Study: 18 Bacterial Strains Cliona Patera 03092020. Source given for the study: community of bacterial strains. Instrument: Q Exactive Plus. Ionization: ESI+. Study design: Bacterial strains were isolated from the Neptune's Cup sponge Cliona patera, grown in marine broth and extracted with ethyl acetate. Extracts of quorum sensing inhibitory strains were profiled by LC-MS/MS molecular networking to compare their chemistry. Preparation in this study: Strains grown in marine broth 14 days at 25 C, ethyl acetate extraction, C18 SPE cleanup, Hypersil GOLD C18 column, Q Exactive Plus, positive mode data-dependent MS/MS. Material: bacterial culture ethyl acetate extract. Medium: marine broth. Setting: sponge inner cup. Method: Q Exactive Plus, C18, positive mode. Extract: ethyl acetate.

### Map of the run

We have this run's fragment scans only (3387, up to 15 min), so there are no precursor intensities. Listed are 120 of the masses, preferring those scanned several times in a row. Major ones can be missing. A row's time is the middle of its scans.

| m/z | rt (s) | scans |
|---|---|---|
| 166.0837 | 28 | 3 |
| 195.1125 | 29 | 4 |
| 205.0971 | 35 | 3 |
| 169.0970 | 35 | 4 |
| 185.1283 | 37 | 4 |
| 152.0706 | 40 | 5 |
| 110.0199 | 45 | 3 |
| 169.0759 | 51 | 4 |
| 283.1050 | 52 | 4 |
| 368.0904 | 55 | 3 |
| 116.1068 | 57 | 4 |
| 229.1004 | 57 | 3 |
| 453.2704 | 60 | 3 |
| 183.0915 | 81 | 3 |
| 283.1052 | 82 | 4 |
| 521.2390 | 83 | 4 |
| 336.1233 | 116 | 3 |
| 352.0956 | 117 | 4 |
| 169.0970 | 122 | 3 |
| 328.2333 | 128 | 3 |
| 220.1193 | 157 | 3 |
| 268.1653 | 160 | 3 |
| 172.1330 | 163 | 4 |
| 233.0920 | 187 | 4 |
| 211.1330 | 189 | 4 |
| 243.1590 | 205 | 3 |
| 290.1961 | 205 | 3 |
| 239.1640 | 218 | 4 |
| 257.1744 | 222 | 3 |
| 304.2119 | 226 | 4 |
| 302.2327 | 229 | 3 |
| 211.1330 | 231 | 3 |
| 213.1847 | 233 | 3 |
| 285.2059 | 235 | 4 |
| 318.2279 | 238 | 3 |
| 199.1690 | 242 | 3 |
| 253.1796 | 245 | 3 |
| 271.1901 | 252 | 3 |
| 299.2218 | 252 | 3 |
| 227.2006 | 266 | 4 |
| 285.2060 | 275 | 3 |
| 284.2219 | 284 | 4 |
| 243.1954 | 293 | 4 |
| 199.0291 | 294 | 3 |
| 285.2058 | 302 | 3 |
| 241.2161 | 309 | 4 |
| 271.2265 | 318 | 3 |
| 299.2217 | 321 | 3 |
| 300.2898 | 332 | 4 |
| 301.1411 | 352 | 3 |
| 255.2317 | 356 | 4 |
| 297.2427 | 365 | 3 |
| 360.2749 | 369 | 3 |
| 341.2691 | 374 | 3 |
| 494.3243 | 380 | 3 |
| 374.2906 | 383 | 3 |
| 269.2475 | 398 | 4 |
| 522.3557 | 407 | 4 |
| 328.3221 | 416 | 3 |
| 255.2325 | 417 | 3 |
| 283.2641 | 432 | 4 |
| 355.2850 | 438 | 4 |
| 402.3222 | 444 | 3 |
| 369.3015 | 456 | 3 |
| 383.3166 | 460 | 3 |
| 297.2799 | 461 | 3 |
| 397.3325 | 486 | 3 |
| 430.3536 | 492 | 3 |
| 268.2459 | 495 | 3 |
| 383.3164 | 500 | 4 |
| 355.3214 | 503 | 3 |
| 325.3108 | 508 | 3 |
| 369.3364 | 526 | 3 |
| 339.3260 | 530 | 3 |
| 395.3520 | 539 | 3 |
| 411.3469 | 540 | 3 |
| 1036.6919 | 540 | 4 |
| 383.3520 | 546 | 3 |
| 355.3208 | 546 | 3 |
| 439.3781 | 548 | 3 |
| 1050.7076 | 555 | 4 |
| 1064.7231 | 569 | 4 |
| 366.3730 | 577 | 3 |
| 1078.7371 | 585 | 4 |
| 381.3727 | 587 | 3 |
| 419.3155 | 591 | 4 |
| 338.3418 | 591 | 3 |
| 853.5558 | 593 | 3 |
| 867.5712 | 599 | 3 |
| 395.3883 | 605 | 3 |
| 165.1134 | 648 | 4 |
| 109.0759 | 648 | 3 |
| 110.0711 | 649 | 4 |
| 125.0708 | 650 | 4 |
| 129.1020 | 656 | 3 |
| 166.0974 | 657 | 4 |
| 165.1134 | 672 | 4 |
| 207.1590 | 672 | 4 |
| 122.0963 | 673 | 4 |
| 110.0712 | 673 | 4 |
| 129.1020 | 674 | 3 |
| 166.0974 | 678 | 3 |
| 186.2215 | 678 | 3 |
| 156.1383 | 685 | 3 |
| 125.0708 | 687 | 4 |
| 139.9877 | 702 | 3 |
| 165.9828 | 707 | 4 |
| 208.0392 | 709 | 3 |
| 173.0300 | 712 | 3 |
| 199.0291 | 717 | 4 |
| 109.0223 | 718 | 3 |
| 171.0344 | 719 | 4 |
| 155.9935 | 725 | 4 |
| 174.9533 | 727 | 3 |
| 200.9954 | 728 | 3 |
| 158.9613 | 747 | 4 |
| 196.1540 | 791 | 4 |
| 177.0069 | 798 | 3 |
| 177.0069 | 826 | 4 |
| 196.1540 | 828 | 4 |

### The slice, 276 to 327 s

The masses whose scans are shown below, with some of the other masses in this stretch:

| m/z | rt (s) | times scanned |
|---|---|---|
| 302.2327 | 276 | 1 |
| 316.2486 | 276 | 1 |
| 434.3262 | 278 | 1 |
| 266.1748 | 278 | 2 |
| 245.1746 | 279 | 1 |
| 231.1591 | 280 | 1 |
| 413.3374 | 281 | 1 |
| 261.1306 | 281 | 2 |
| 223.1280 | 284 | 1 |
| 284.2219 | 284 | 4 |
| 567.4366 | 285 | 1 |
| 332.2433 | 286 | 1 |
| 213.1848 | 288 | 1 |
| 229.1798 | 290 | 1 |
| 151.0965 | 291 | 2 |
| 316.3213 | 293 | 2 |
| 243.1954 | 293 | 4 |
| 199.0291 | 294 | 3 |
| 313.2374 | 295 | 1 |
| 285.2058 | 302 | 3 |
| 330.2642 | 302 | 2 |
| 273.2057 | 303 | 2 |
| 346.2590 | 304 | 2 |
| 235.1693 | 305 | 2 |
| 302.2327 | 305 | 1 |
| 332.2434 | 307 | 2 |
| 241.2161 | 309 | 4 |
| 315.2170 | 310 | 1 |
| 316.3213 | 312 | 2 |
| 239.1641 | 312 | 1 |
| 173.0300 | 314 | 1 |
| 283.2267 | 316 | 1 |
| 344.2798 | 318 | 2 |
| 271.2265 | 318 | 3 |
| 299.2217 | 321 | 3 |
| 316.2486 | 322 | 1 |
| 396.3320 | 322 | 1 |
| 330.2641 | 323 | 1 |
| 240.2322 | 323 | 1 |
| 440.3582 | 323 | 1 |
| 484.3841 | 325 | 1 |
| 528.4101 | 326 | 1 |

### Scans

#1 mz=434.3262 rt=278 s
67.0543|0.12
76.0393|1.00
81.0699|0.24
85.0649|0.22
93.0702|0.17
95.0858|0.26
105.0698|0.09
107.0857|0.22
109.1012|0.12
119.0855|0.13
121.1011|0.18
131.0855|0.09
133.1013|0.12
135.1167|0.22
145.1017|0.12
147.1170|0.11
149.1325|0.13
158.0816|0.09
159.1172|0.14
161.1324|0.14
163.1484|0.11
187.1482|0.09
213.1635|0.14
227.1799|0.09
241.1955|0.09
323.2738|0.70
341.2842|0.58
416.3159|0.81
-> Level 2: Glycolithocholic acid | C26H43NO4 | [M+H]+ | CC(CCC(=O)NCC(=O)O)C1CCC2C3CCC4CC(O)CCC4(C)C3CCC12C.
Peaks: 76.0393 C2H6NO2+; 81.0699 C6H9+; 85.0649 C5H9O+; 93.0702 C7H9+; 95.0858 C7H11+; 105.0698 C8H9+; 107.0857 C8H11+; 109.1012 C8H13+; 119.0855 C9H11+; 121.1011 C9H13+; 131.0855 C10H11+; 133.1013 C10H13+; 135.1167 C10H15+; 145.1017 C11H13+; 147.1170 C11H15+; 149.1325 C11H17+; 158.0816 C7H12NO3+ (piece *C(C)CCC(=O)NCC(=O)O); 159.1172 C12H15+; 161.1324 C12H17+; 163.1484 C12H19+; 187.1482 C14H19+; 213.1635 C16H21+; 227.1799 C17H23+; 241.1955 C18H25+; 323.2738 C24H35+; 341.2842 C24H37O+ (loss of C2H7NO3); 416.3159 C26H42NO3+ (loss of H2O)

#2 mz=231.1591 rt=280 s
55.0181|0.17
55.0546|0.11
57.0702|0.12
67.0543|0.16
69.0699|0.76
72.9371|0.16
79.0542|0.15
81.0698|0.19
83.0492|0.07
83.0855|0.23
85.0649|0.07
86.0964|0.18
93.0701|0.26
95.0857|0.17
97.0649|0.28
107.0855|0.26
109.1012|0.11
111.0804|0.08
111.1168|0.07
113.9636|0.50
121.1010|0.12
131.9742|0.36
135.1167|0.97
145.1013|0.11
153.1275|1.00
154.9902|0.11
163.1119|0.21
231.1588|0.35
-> Small ions: 153.1275 C10H17O+, 111.1168 C8H15+, 111.0804 C7H11O+, 109.1012 C8H13+, 97.0649 C6H9O+, 95.0857 C7H11+, 86.0964 C5H12N+, 85.0649 C5H9O+, 83.0855 C6H11+, 83.0492 C5H7O+, 81.0698 C6H9+, 69.0699 C5H9+, 67.0543 C5H7+, 57.0702 C4H9+, 55.0546 C4H7+, 55.0181 C3H3O+. Possible markers: 86.0964 (leucine or isoleucine immonium).

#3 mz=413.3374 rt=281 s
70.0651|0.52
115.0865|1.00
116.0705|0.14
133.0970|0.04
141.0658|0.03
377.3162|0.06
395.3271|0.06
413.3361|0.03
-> Level 3: related to FA 16:1 amide of ornithine, with +C2H4O (+44.0262 Da). Ion C23H45N2O4+, neutral C23H44N2O4.
Peaks: 70.0651 C4H8N+; 115.0865 C5H11N2O+; 116.0705 C5H10NO2+; 133.0970 C5H13N2O2+; 377.3162 C23H41N2O2+ (loss of 2 H2O); 395.3271 C23H43N2O3+ (loss of H2O); 413.3361 precursor

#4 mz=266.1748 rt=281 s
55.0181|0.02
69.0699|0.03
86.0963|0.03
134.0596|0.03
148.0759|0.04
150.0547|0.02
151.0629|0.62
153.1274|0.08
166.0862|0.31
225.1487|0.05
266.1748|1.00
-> Composition C15H24NO3+; not identified further.
Peaks: 55.0181 C3H3O+; 69.0699 C5H9+; 86.0963 C5H12N+; 134.0596 C8H8NO+; 148.0759 C9H10NO+; 151.0629 C8H9NO2+•; 153.1274 C10H17O+; 166.0862 C9H12NO2+; 225.1487 C13H21O3+ (loss of C2H3N); 266.1748 precursor

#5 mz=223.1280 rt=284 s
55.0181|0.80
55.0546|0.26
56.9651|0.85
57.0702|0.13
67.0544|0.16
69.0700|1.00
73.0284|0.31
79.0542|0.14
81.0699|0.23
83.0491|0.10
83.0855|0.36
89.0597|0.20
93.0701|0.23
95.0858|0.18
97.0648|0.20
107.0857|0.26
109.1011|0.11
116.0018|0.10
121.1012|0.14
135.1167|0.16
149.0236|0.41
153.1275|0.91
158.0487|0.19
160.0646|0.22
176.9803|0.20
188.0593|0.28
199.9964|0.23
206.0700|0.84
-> Small ions: 135.1167 C10H15+, 121.1012 C9H13+, 109.1011 C8H13+, 107.0857 C8H11+, 95.0858 C7H11+, 93.0701 C7H9+, 89.0597 C4H9O2+, 83.0855 C6H11+, 81.0699 C6H9+, 79.0542 C6H7+, 73.0284 C3H5O2+, 69.0700 C5H9+, 67.0544 C5H7+, 57.0702 C4H9+, 55.0546 C4H7+. Possible markers: 89.0597 (polyethylene glycol unit).

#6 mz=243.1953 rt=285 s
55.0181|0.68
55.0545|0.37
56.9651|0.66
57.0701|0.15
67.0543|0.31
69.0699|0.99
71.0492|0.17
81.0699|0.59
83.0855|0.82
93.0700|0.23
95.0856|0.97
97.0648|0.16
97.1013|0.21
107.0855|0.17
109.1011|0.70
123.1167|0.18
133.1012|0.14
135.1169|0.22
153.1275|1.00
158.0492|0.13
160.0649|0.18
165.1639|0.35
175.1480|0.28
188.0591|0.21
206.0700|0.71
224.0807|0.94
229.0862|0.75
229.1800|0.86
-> Ion C14H27O3+, likely [M+H]+ of C14H26O3; structure open.
Peaks: 55.0181 C3H3O+; 55.0545 C4H7+; 57.0701 C4H9+; 67.0543 C5H7+; 69.0699 C5H9+; 71.0492 C4H7O+; 81.0699 C6H9+; 83.0855 C6H11+; 93.0700 C7H9+; 95.0856 C7H11+; 97.0648 C6H9O+; 97.1013 C7H13+; 107.0855 C8H11+; 109.1011 C8H13+; 123.1167 C9H15+; 133.1012 C10H13+; 153.1275 C10H17O+ (loss of C4H10O2); 165.1639 C12H21+ (loss of C2H6O3); 175.1480 C13H19+; 229.1800 C13H25O3+ (loss of CH2)

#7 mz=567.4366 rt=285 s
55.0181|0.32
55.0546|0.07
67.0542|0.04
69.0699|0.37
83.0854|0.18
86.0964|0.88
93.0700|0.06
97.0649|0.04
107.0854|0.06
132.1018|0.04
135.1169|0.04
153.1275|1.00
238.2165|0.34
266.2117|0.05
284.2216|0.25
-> Composition C32H59N2O6+; not identified further.
Peaks: 55.0181 C3H3O+; 55.0546 C4H7+; 69.0699 C5H9+; 83.0854 C6H11+; 86.0964 C5H12N+; 93.0700 C7H9+; 97.0649 C6H9O+; 107.0854 C8H11+; 132.1018 C6H14NO2+; 135.1169 C10H15+; 153.1275 C10H17O+; 238.2165 C15H28NO+; 266.2117 C16H28NO2+; 284.2216 C16H30NO3+

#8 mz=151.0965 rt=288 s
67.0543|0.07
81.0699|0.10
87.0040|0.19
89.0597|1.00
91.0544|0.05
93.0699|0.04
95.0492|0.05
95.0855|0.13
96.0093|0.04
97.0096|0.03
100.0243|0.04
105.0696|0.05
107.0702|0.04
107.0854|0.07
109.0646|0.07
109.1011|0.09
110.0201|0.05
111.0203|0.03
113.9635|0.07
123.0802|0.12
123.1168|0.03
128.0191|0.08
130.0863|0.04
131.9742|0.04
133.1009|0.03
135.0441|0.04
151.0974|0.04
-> Tentatively Triethylene glycol, OCCOCCOCCO (C6H14O4, [M+H]+).
Peaks: 67.0543 C5H7+; 89.0597 C4H9O2+ (loss of C2H6O2); 107.0702 C4H11O3+ (loss of C2H4O); 151.0974 precursor
Structure candidates for C6H14O4 [M+H]+, most likely first: Triethylene glycol, OCCOCCOCCO 60%; not listed 40%

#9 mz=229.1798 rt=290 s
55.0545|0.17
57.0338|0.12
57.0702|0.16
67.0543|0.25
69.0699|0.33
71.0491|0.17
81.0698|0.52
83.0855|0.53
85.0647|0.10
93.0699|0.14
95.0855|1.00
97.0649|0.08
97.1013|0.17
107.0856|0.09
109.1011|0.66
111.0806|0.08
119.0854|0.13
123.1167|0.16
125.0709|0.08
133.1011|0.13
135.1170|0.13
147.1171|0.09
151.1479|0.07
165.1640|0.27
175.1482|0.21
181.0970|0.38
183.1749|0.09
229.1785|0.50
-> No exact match. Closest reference: FA 18:2;O ([M+H]+ 297.2424), shifted by -68.0626 (-C5H8). Likely C13H24O3, observed as [M+H]+. The scaffold is a hypothesis.
Peaks: 55.0545 C4H7+; 57.0338 C3H5O+; 57.0702 C4H9+; 67.0543 C5H7+; 69.0699 C5H9+; 71.0491 C4H7O+; 81.0698 C6H9+; 83.0855 C6H11+; 85.0647 C5H9O+; 93.0699 C7H9+; 95.0855 C7H11+; 97.0649 C6H9O+; 97.1013 C7H13+; 107.0856 C8H11+; 109.1011 C8H13+; 111.0806 C7H11O+; 119.0854 C9H11+; 123.1167 C9H15+; 133.1011 C10H13+; 135.1170 C10H15+; 147.1171 C11H15+; 175.1482 C13H19+ (loss of 3 H2O); 229.1785 precursor

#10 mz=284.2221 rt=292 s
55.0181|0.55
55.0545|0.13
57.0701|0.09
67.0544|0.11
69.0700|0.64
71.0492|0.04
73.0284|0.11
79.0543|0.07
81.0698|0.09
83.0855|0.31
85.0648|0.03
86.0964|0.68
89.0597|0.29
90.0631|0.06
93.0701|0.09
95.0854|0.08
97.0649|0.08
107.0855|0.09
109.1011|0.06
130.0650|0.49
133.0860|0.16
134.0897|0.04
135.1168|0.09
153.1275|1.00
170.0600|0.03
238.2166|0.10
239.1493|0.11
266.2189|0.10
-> Ion C16H30NO3+, likely [M+H]+ of C16H29NO3; structure open.
Peaks: 55.0181 C3H3O+; 55.0545 C4H7+; 57.0701 C4H9+; 67.0544 C5H7+; 69.0700 C5H9+; 71.0492 C4H7O+; 73.0284 C3H5O2+; 79.0543 C6H7+; 81.0698 C6H9+; 83.0855 C6H11+; 86.0964 C5H12N+; 93.0701 C7H9+; 95.0854 C7H11+; 97.0649 C6H9O+; 107.0855 C8H11+; 109.1011 C8H13+; 130.0650 C9H8N+; 135.1168 C10H15+; 153.1275 C10H17O+; 238.2166 C15H28NO+ (loss of CH2O2)

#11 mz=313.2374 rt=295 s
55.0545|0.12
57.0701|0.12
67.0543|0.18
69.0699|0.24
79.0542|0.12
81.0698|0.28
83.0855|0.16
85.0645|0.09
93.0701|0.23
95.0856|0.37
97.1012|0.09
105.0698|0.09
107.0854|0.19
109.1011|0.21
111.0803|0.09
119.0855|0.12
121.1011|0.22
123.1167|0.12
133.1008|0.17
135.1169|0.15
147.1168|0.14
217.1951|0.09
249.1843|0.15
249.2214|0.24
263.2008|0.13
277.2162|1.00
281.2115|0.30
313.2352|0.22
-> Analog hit: Acaranoic acid | CCCCCCCCCCC1CC(C(=O)O)C(C)C(=O)O1 | [M+H]+ | delta +14.0157 | +CH2. Formula C18H32O4, [M+H]+. The scaffold is a hypothesis.
Peaks: 55.0545 C4H7+; 57.0701 C4H9+; 67.0543 C5H7+; 69.0699 C5H9+; 79.0542 C6H7+; 81.0698 C6H9+; 83.0855 C6H11+; 93.0701 C7H9+; 95.0856 C7H11+; 97.1012 C7H13+; 105.0698 C8H9+; 107.0854 C8H11+; 109.1011 C8H13+; 119.0855 C9H11+; 121.1011 C9H13+; 123.1167 C9H15+; 133.1008 C10H13+; 135.1169 C10H15+; 147.1168 C11H15+; 217.1951 C16H25+; 249.2214 C17H29O+ (loss of CH2O2 + H2O); 263.2008 C17H27O2+; 277.2162 C18H29O2+ (loss of 2 H2O); 281.2115 C17H29O3+ (loss of CH4O); 313.2352 precursor

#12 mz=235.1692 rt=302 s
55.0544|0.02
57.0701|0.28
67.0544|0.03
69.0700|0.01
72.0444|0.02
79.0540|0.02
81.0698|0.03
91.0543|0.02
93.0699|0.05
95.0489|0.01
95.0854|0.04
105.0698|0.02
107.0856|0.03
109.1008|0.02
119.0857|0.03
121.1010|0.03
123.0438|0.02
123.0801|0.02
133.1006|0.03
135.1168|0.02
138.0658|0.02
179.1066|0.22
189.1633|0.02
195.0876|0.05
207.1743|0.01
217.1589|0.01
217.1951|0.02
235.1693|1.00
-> Composition C15H23O2+; not identified further.
Peaks: 55.0544 C4H7+; 57.0701 C4H9+; 67.0544 C5H7+; 69.0700 C5H9+; 79.0540 C6H7+; 81.0698 C6H9+; 91.0543 C7H7+; 93.0699 C7H9+; 95.0489 C6H7O+; 95.0854 C7H11+; 105.0698 C8H9+; 107.0856 C8H11+; 109.1008 C8H13+; 119.0857 C9H11+; 121.1010 C9H13+; 123.0438 C7H7O2+; 123.0801 C8H11O+; 133.1006 C10H13+; 135.1168 C10H15+; 179.1066 C11H15O2+ (loss of C4H8); 189.1633 C14H21+ (loss of CH2O2); 207.1743 C14H23O+ (loss of CO); 217.1589 C15H21O+ (loss of H2O); 235.1693 precursor

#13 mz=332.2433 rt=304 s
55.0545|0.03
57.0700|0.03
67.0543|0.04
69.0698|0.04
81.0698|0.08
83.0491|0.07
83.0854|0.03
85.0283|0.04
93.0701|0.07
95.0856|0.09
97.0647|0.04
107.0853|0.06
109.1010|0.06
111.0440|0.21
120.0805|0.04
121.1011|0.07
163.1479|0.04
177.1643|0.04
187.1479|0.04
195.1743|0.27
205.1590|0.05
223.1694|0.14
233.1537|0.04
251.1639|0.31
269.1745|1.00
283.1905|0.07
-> Ion C17H34NO5+, likely [M+NH4]+ of C17H30O5; structure open.
Peaks: 69.0698 C5H9+; 81.0698 C6H9+; 83.0491 C5H7O+; 93.0701 C7H9+; 95.0856 C7H11+; 107.0853 C8H11+; 109.1010 C8H13+; 111.0440 C6H7O2+; 121.1011 C9H13+; 195.1743 C13H23O+; 205.1590 C14H21O+; 223.1694 C14H23O2+; 233.1537 C15H21O2+; 251.1639 C15H23O3+; 269.1745 C15H25O4+; 283.1905 C16H27O4+

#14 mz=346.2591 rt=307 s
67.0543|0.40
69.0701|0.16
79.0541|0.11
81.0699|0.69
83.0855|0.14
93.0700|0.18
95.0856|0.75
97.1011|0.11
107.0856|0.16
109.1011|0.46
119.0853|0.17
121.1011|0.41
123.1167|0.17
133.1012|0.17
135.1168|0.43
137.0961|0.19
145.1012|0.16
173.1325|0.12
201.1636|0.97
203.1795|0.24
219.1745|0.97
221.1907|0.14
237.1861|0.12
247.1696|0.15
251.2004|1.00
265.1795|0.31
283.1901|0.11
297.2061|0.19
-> Ion C18H36NO5+, likely [M+NH4]+ of C18H32O5; structure open.
Peaks: 67.0543 C5H7+; 69.0701 C5H9+; 79.0541 C6H7+; 81.0699 C6H9+; 83.0855 C6H11+; 93.0700 C7H9+; 95.0856 C7H11+; 97.1011 C7H13+; 107.0856 C8H11+; 109.1011 C8H13+; 119.0853 C9H11+; 121.1011 C9H13+; 123.1167 C9H15+; 133.1012 C10H13+; 135.1168 C10H15+; 137.0961 C9H13O+; 145.1012 C11H13+; 173.1325 C13H17+; 201.1636 C15H21+; 203.1795 C15H23+; 219.1745 C15H23O+; 221.1907 C15H25O+; 247.1696 C16H23O2+; 251.2004 C16H27O2+; 265.1795 C16H25O3+; 283.1901 C16H27O4+; 297.2061 C17H29O4+

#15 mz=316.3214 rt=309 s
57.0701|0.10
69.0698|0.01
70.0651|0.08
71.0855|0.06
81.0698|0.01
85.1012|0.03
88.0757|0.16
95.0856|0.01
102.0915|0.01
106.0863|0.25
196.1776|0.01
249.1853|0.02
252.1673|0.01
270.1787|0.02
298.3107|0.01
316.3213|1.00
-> Composition C19H42NO2+; not identified further.
Peaks: 57.0701 C4H9+; 71.0855 C5H11+; 81.0698 C6H9+; 85.1012 C6H13+; 95.0856 C7H11+; 316.3213 precursor

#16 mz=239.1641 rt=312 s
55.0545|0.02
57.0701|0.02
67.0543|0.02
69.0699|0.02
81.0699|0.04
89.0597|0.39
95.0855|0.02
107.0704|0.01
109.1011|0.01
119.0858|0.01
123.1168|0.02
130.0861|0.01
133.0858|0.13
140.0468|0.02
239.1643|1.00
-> Composition C14H23O3+; not identified further.
Peaks: 55.0545 C4H7+; 57.0701 C4H9+; 67.0543 C5H7+; 69.0699 C5H9+; 81.0699 C6H9+; 95.0855 C7H11+; 123.1168 C9H15+; 239.1643 precursor

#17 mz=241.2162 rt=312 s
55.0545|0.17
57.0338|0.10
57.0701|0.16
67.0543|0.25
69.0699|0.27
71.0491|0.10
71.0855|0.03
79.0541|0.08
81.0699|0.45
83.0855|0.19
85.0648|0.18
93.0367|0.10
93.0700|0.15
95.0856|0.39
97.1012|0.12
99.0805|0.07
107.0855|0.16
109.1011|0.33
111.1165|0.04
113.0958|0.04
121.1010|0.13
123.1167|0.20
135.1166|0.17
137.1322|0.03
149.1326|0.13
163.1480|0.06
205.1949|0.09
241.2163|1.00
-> Composition C15H29O2+; not identified further.
Peaks: 55.0545 C4H7+; 57.0338 C3H5O+; 57.0701 C4H9+; 67.0543 C5H7+; 69.0699 C5H9+; 71.0491 C4H7O+; 71.0855 C5H11+; 79.0541 C6H7+; 81.0699 C6H9+; 83.0855 C6H11+; 85.0648 C5H9O+; 93.0700 C7H9+; 95.0856 C7H11+; 97.1012 C7H13+; 99.0805 C6H11O+; 107.0855 C8H11+; 109.1011 C8H13+; 111.1165 C8H15+; 113.0958 C7H13O+; 121.1010 C9H13+; 123.1167 C9H15+; 137.1322 C10H17+; 163.1480 C12H19+; 205.1949 C15H25+ (loss of 2 H2O); 241.2163 precursor

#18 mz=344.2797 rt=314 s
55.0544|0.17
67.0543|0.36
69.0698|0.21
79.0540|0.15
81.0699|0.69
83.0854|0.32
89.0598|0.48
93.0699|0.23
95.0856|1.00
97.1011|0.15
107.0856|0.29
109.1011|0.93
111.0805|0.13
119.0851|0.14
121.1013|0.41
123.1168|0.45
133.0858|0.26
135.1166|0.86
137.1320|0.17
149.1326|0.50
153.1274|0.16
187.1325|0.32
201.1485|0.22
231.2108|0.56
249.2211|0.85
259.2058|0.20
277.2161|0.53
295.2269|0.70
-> Composition C19H38NO4+; not identified further.
Peaks: 55.0544 C4H7+; 67.0543 C5H7+; 69.0698 C5H9+; 79.0540 C6H7+; 81.0699 C6H9+; 83.0854 C6H11+; 93.0699 C7H9+; 95.0856 C7H11+; 97.1011 C7H13+; 107.0856 C8H11+; 109.1011 C8H13+; 111.0805 C7H11O+; 119.0851 C9H11+; 121.1013 C9H13+; 123.1168 C9H15+; 135.1166 C10H15+; 137.1320 C10H17+; 149.1326 C11H17+; 153.1274 C10H17O+; 187.1325 C10H19O3+; 201.1485 C11H21O3+; 231.2108 C17H27+; 249.2211 C17H29O+; 259.2058 C18H27O+; 277.2161 C18H29O2+; 295.2269 C18H31O3+

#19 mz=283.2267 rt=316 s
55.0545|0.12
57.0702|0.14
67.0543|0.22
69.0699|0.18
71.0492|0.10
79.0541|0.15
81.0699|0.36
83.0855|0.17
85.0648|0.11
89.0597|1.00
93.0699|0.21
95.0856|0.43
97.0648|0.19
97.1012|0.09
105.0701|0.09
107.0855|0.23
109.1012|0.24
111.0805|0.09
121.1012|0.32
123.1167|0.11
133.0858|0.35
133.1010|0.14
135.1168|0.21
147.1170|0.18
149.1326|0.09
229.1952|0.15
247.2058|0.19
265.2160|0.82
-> Composition C17H31O3+; not identified further.
Peaks: 55.0545 C4H7+; 57.0702 C4H9+; 67.0543 C5H7+; 69.0699 C5H9+; 71.0492 C4H7O+; 79.0541 C6H7+; 81.0699 C6H9+; 83.0855 C6H11+; 85.0648 C5H9O+; 93.0699 C7H9+; 95.0856 C7H11+; 97.0648 C6H9O+; 97.1012 C7H13+; 105.0701 C8H9+; 107.0855 C8H11+; 109.1012 C8H13+; 111.0805 C7H11O+; 121.1012 C9H13+; 123.1167 C9H15+; 133.1010 C10H13+; 135.1168 C10H15+; 147.1170 C11H15+; 149.1326 C11H17+; 229.1952 C17H25+ (loss of 3 H2O); 247.2058 C17H27O+ (loss of 2 H2O); 265.2160 C17H29O2+ (loss of H2O)

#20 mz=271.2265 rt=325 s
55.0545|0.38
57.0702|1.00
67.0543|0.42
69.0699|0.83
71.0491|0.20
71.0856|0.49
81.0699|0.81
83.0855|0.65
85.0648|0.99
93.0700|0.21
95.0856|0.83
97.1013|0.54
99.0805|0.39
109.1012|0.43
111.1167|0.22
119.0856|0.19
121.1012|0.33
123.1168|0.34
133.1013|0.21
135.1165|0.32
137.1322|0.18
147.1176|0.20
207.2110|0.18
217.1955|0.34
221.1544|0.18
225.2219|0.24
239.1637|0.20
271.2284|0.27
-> Composition C16H31O3+; not identified further.
Peaks: 55.0545 C4H7+; 57.0702 C4H9+; 67.0543 C5H7+; 69.0699 C5H9+; 71.0491 C4H7O+; 71.0856 C5H11+; 81.0699 C6H9+; 83.0855 C6H11+; 85.0648 C5H9O+; 93.0700 C7H9+; 95.0856 C7H11+; 97.1013 C7H13+; 99.0805 C6H11O+; 109.1012 C8H13+; 111.1167 C8H15+; 119.0856 C9H11+; 121.1012 C9H13+; 123.1168 C9H15+; 133.1013 C10H13+; 135.1165 C10H15+; 137.1322 C10H17+; 147.1176 C11H15+; 207.2110 C15H27+ (loss of CH2O2 + H2O); 217.1955 C16H25+ (loss of 3 H2O); 225.2219 C15H29O+ (loss of CH2O2); 271.2284 precursor

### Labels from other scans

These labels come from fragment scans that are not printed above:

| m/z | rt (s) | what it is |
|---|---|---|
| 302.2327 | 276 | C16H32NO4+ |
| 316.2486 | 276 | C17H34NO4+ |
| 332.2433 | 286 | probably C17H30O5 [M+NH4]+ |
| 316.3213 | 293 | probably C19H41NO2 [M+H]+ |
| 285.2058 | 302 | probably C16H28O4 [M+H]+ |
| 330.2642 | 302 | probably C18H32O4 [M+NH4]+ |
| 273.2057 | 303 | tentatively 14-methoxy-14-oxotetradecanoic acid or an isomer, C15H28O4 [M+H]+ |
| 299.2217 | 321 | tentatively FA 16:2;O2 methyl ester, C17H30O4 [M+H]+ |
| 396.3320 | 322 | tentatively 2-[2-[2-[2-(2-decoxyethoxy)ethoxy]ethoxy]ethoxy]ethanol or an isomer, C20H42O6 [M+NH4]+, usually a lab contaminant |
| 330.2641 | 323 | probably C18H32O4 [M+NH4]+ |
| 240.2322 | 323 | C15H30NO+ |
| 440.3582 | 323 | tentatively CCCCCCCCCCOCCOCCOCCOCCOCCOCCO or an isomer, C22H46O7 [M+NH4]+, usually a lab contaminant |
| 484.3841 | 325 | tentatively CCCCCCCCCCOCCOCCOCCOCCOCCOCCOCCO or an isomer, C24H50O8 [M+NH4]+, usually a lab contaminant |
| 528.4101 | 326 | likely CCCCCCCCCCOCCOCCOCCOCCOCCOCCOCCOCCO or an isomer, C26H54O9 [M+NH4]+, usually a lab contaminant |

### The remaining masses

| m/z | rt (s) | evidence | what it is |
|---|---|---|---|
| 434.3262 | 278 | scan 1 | putatively Glycolithocholic acid, C26H43NO4 [M+H]+ |
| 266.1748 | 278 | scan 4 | C15H24NO3+ |
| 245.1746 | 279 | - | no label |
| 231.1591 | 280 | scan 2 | no label |
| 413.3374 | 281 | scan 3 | C23H45N2O4+ |
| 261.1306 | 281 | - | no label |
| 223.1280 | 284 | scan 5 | no label |
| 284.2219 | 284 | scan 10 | probably C16H29NO3 [M+H]+ |
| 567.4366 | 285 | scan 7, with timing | probably [2M+H]+ of the molecule that gives 284.2219 (C16H29NO3) |
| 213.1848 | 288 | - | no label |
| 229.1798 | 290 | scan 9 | probably C13H24O3 [M+H]+ |
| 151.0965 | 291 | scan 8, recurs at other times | tentatively Triethylene glycol, C6H14O4 [M+H]+, usually a lab contaminant (perhaps background, or a peak's tail) |
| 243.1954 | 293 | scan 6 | probably C14H26O3 [M+H]+ |
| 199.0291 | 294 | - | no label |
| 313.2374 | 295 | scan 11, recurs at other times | probably C18H32O4 [M+H]+ (perhaps background, or a peak's tail) |
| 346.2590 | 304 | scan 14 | probably C18H32O5 [M+NH4]+ |
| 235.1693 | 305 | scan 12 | C15H23O2+ |
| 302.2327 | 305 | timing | probably [M+NH4]+ of the molecule that gives 285.2058 (C16H28O4) |
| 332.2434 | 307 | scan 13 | probably C17H30O5 [M+NH4]+ |
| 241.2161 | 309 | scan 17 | C15H29O2+ |
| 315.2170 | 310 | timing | probably [M+H]+ of the molecule that gives 332.2434 (C17H30O5) |
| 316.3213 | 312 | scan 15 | C19H42NO2+ |
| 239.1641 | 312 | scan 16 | C14H23O3+ |
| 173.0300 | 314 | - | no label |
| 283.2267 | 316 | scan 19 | C17H31O3+ |
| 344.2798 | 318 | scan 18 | C19H38NO4+ |
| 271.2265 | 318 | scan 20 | C16H31O3+ |
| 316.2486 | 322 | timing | probably [M+NH4]+ of the molecule that gives 299.2217 (tentatively FA 16:2;O2 methyl ester) |

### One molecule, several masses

- At 284 s, 2 masses probably come from one molecule, C16H29NO3: 284.2219 [M+H]+ and 567.4366 [2M+H]+.
- At 302 s, 2 masses probably come from one molecule, C16H28O4: 285.2058 [M+H]+ and 302.2327 [M+NH4]+.
- At 307 s, 2 masses probably come from one molecule, C17H30O5: 332.2434 [M+NH4]+ and 315.2170 [M+H]+.
- At 321 s, 2 masses probably come from one molecule, tentatively FA 16:2;O2 methyl ester (C17H30O4): 299.2217 [M+H]+ and 316.2486 [M+NH4]+.